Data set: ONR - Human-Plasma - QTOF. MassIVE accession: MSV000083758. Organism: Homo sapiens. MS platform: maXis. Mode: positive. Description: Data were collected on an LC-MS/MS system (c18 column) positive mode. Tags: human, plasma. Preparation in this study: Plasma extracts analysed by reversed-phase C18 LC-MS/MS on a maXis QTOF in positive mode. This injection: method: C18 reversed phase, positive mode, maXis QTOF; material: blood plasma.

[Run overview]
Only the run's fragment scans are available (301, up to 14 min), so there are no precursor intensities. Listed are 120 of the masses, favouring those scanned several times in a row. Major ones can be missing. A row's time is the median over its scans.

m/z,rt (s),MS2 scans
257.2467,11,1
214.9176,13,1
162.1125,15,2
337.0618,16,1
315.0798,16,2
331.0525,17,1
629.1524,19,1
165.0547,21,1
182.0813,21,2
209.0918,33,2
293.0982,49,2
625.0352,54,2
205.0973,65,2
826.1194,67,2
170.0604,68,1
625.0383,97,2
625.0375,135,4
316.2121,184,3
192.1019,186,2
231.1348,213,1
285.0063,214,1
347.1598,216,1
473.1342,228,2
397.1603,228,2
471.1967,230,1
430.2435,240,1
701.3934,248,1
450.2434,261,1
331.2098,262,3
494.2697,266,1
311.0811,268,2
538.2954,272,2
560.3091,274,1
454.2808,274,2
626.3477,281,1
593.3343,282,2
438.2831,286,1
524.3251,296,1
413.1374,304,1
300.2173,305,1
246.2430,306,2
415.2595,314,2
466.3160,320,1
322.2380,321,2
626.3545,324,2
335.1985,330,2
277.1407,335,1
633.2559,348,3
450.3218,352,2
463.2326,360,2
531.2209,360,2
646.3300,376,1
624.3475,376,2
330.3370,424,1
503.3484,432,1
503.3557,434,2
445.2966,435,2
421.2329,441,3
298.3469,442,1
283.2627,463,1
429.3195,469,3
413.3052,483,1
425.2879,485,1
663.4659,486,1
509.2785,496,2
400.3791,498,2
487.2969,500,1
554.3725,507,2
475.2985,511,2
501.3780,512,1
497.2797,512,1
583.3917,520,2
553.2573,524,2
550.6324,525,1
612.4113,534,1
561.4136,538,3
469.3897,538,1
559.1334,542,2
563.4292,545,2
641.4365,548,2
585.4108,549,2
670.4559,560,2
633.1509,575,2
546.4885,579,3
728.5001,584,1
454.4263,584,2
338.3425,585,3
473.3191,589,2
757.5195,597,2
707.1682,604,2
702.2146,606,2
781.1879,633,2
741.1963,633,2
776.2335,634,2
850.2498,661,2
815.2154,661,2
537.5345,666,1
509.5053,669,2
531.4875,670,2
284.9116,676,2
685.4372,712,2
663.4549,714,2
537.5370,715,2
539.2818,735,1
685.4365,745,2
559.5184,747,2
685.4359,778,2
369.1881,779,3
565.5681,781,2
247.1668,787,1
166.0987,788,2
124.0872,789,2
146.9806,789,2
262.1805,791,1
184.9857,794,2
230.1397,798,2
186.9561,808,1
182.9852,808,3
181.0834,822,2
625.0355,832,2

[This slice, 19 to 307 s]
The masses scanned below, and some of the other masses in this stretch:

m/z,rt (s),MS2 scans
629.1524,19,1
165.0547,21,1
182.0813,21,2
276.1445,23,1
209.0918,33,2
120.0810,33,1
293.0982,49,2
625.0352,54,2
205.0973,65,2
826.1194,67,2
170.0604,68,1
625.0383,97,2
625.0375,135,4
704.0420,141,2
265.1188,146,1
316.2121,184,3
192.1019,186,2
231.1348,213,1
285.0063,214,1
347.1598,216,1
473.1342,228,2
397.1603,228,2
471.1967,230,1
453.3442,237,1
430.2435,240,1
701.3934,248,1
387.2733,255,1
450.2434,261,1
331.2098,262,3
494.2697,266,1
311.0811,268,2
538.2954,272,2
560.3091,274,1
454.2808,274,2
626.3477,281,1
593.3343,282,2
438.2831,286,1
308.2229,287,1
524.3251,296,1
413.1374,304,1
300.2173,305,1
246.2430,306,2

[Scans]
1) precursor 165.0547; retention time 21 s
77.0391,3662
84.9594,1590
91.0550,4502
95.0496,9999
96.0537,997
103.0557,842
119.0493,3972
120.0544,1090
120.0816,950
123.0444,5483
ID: Composition C9H9O3+; not identified further.
Peak formulas, by exact mass: m/z 77.0391 C6H5+ (C3H4O3 lost); m/z 91.0550 C7H7+ (C2H2O3 lost); m/z 95.0496 C6H7O+ (C3H2O2 lost); m/z 119.0493 C8H7O+ (CH2O2 lost); m/z 123.0444 C7H7O2+ (C2H2O lost)

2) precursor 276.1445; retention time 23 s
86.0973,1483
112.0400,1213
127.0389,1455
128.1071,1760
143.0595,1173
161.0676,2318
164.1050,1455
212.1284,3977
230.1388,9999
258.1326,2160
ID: Composition C12H22NO6+; not identified further.
Peak formulas, by exact mass: m/z 86.0973 C5H12N+; m/z 112.0400 C5H6NO2+; m/z 127.0389 C6H7O3+; m/z 128.1071 C7H14NO+; m/z 212.1284 C11H18NO3+ (CH2O2 + H2O lost); m/z 230.1388 C11H20NO4+ (CH2O2 lost)
Structure candidates for C12H23NO7 [M+H-H2O]+, most likely first: CC(C)CC(NCC(=O)C(O)C(O)C(O)CO)C(=O)O: 0.18; CC(C)CC(NC(C=O)C(O)C(O)C(O)CO)C(=O)O: 0.16; other: 0.66

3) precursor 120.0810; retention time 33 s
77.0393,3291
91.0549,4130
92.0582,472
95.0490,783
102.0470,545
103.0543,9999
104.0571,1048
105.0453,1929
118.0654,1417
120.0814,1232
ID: Composition C8H10N+; not identified further.
Peak formulas, by exact mass: m/z 77.0393 C6H5+ (C2H5N lost); m/z 91.0549 C7H7+ (CH3N lost); m/z 103.0543 C8H7+ (NH3 lost); m/z 120.0814 C8H10N+ (precursor)

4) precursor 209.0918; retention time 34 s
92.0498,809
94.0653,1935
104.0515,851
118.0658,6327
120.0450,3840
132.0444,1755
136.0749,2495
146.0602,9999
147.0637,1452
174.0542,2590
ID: Neutral formula C10H12N2O3 ([M+H]+); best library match Kynurenine, SMILES Nc1ccccc1C(=O)CC(N)C(=O)O.
Peak formulas, by exact mass: m/z 94.0653 C6H8N+; m/z 118.0658 C8H8N+ (C2H5NO3 lost); m/z 120.0450 C7H6NO+ (C3H7NO2 lost); m/z 132.0444 C8H6NO+ (C2H7NO2 lost); m/z 146.0602 C9H8NO+ (CH5NO2 lost)

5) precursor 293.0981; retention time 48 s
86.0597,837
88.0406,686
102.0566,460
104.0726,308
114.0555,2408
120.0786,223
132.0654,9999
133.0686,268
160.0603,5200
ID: EDTA, C10H16N2O8, [M+H]+, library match (level 2). SMILES OC(=O)CN(CCN(CC(=O)O)CC(=O)O)CC(=O)O.
Peak formulas, by exact mass: m/z 86.0597 C4H8NO+; m/z 114.0555 C5H8NO2+; m/z 132.0654 C5H10NO3+; m/z 160.0603 C6H10NO4+

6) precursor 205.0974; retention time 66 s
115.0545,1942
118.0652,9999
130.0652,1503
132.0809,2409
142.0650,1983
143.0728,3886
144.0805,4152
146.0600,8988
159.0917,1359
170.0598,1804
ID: Level 2: Tryptophan | C11H12N2O2 | [M+H]+ | NC(Cc1c[nH]c2ccccc12)C(=O)O.
Peak formulas, by exact mass: m/z 115.0545 C9H7+ (C2H6N2O2 lost); m/z 118.0652 C8H8N+ (C3H5NO2 lost); m/z 130.0652 C9H8N+ indolylmethyl (quinolinium); m/z 132.0809 C9H10N+ (C2H3NO2 lost); m/z 142.0650 C10H8N+ (CH5NO2 lost); m/z 143.0728 C10H9N+•; m/z 144.0805 C10H10N+ (CH3NO2 lost); m/z 146.0600 C9H8NO+ (C2H5NO lost); m/z 159.0917 C10H11N2+ tryptophan immonium; m/z 170.0598 C11H8NO+ (H2O + NH3 lost)

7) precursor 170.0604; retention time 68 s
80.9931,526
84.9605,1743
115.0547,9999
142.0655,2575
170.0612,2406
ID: Composition C11H8NO+; not identified further.
Peak formulas, by exact mass: m/z 115.0547 C9H7+ (C2HNO lost); m/z 142.0655 C10H8N+ (CO lost); m/z 170.0612 C11H8NO+ (precursor)

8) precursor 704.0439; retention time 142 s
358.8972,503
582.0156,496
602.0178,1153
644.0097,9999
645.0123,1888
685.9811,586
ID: Best formula C19H21ClF3N3O20 as [M+H]+; not identified further.

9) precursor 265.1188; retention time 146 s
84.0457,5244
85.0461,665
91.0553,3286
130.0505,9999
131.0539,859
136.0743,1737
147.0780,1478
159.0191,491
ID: C13H16N2O4, seen as [M+H]+. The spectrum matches Phenylacetylglutamine, N=C(O)CCC(N=C(O)Cc1ccccc1)C(=O)O (MSI level 2).
Peak formulas, by exact mass: m/z 91.0553 C7H7+ benzyl/tropylium; m/z 130.0505 C5H8NO3+

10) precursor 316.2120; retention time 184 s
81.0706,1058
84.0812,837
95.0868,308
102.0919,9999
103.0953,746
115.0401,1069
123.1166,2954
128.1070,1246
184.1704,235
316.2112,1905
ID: C16H30NO5+; most likely C16H29NO5 as [M+H]+. No structure assigned.
Peak formulas, by exact mass: m/z 81.0706 C6H9+; m/z 84.0812 C5H10N+; m/z 102.0919 C5H12NO+; m/z 115.0401 C5H7O3+; m/z 123.1166 C9H15+; m/z 128.1070 C7H14NO+; m/z 316.2112 C16H30NO5+ (precursor)
Structure candidates for C16H29NO5 [M+H]+, most likely first: COC(=O)CCC(=O)OCCN1C(C)(C)CC(O)CC1(C)C: 0.11; CC1(C)CC(OC(=O)CCCC(=O)O)CC(C)(C)N1CCO (in silico): 0.03; COC(=O)CCC(=O)OC1CC(C)(C)N(CCO)C(C)(C)C1 (in silico): 0.03; other: 0.83

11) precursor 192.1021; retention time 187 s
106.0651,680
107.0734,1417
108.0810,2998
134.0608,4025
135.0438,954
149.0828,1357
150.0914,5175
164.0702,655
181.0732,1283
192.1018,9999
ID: Composition C11H14NO2+; not identified further.
Peak formulas, by exact mass: m/z 106.0651 C7H8N+ (C4H6O2 lost); m/z 107.0734 C7H9N+•; m/z 108.0810 C7H10N+ (C4H4O2 lost); m/z 134.0608 C8H8NO+ (C3H6O lost); m/z 135.0438 C8H7O2+ (C3H7N lost); m/z 150.0914 C9H12NO+ (C2H2O lost); m/z 164.0702 C9H10NO2+ (C2H4 lost); m/z 192.1018 C11H14NO2+ (precursor)

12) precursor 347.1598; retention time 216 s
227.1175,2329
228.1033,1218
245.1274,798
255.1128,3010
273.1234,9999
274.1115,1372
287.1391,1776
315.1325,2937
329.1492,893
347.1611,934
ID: C18H23N2O5+; most likely C18H22N2O5 as [M+H]+. No structure assigned.
Peak formulas, by exact mass: m/z 227.1175 C14H15N2O+; m/z 228.1033 C14H14NO2+; m/z 255.1128 C15H15N2O2+ (C3H8O3 lost); m/z 273.1234 C15H17N2O3+ (C3H6O2 lost); m/z 274.1115 C18H14N2O+•; m/z 287.1391 C16H19N2O3+ (C2H4O2 lost); m/z 329.1492 C18H21N2O4+ (H2O lost); m/z 347.1611 C18H23N2O5+ (precursor)

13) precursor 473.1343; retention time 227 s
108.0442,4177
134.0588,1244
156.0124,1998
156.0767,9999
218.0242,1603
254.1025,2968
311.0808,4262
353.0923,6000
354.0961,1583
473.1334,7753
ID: C18H25N4O9S+; most likely C18H24N4O9S as [M+H]+. No structure assigned.
Peak formulas, by exact mass: m/z 108.0442 C6H6NO+; m/z 134.0588 C6H6N4+•; m/z 156.0124 C6H6NO2S+; m/z 156.0767 C6H10N3O2+; m/z 254.1025 C12H16NO5+; m/z 311.0808 C12H15N4O4S+; m/z 473.1334 C18H25N4O9S+ (precursor)
Structure candidates for C18H24N4O9S [M+H]+, most likely first: COc1cc(NS(=O)(=O)c2ccc(NC3OC(CO)C(O)C(O)C3O)cc2)nc(OC)n1 (in silico): 0.18; other: 0.82

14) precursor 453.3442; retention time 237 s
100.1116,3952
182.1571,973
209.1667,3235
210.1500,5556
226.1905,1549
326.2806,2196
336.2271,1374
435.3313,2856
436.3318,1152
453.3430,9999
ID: Composition C24H45N4O4+; not identified further. Class: Lactams.
Peak formulas, by exact mass: m/z 100.1116 C6H14N+; m/z 210.1500 C12H20NO2+; m/z 326.2806 C18H36N3O2+; m/z 453.3430 C24H45N4O4+ (precursor)

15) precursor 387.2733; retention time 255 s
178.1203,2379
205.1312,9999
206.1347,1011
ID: Composition C20H36N4NaO2+; not identified further.
Peak formulas, by exact mass: m/z 178.1203 C9H17NNaO+; m/z 205.1312 C10H18N2NaO+

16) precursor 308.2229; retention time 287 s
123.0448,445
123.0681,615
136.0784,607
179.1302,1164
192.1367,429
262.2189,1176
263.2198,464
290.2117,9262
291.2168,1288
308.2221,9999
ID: C18H30NO3+; most likely C18H29NO3 as [M+H]+. No structure assigned. Class: Pyridines and derivatives.
Peak formulas, by exact mass: m/z 123.0448 C7H7O2+; m/z 179.1302 C11H17NO+•; m/z 290.2117 C18H28NO2+ (H2O lost); m/z 308.2221 C18H30NO3+ (precursor)

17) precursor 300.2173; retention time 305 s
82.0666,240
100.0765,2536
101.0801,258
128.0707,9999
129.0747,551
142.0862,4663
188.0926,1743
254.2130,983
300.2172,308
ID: C16H30NO4+; most likely C16H29NO4 as [M+H]+. No structure assigned.
Peak formulas, by exact mass: m/z 100.0765 C5H10NO+; m/z 128.0707 C6H10NO2+; m/z 142.0862 C7H12NO2+; m/z 188.0926 C8H14NO4+; m/z 254.2130 C15H28NO2+ (CH2O2 lost); m/z 300.2172 C16H30NO4+ (precursor)
Structure candidates for C16H29NO4 [M+H]+, most likely first: 4-(2-ethylhexoxy)-4-oxo-2-pyrrolidin-1-ylbutanoic acid, CCCCC(CC)COC(=O)CC(C(=O)O)N1CCCC1: 0.22; CCCCC(CC)COC(=O)CCN1CCCC1C(=O)O (in silico): 0.08; other: 0.70

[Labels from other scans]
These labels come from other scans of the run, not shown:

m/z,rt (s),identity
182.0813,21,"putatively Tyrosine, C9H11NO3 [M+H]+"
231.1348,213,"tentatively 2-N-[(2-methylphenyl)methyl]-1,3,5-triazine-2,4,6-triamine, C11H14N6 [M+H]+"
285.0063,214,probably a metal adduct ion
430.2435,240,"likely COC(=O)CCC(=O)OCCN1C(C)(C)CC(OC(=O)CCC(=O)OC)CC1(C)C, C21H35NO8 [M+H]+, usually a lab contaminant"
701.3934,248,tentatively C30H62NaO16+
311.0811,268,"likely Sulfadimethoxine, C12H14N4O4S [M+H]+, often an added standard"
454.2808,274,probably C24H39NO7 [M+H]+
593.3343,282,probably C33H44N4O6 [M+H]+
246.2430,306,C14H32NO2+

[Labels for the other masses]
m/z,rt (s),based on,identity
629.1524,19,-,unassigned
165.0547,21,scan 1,C9H9O3+
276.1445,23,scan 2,C12H22NO6+
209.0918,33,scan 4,"putatively Kynurenine, C10H12N2O3 [M+H]+"
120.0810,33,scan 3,C8H10N+
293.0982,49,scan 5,"putatively EDTA, C10H16N2O8 [M+H]+, usually a lab contaminant"
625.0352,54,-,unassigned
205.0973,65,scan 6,"putatively Tryptophan, C11H12N2O2 [M+H]+"
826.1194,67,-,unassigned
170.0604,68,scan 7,C11H8NO+
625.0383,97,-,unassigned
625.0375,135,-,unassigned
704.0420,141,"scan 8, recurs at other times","probably C19H21ClF3N3O20 [M+H]+ (perhaps background, or a peak's tail)"
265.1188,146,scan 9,"putatively Phenylacetylglutamine, C13H16N2O4 [M+H]+"
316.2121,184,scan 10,probably C16H29NO5 [M+H]+
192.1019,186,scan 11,C11H14NO2+
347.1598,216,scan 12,probably C18H22N2O5 [M+H]+
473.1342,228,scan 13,probably C18H24N4O9S [M+H]+
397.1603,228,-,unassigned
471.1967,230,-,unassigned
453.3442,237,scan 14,C24H45N4O4+
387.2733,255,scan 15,C20H36N4NaO2+
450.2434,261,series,"likely a PEG-type polymer or detergent, in a series 44.026 Da apart in neutral mass"
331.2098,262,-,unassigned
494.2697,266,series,"likely a PEG-type polymer or detergent, in a series 44.026 Da apart in neutral mass"
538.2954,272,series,"likely a PEG-type polymer or detergent, in a series 44.026 Da apart in neutral mass"
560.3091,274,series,"likely a PEG-type polymer or detergent, in a series 44.026 Da apart in neutral mass"
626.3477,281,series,"likely a PEG-type polymer or detergent, in a series 44.026 Da apart in neutral mass"
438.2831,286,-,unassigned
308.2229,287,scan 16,probably C18H29NO3 [M+H]+
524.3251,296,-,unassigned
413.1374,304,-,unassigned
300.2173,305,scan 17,probably C16H29NO4 [M+H]+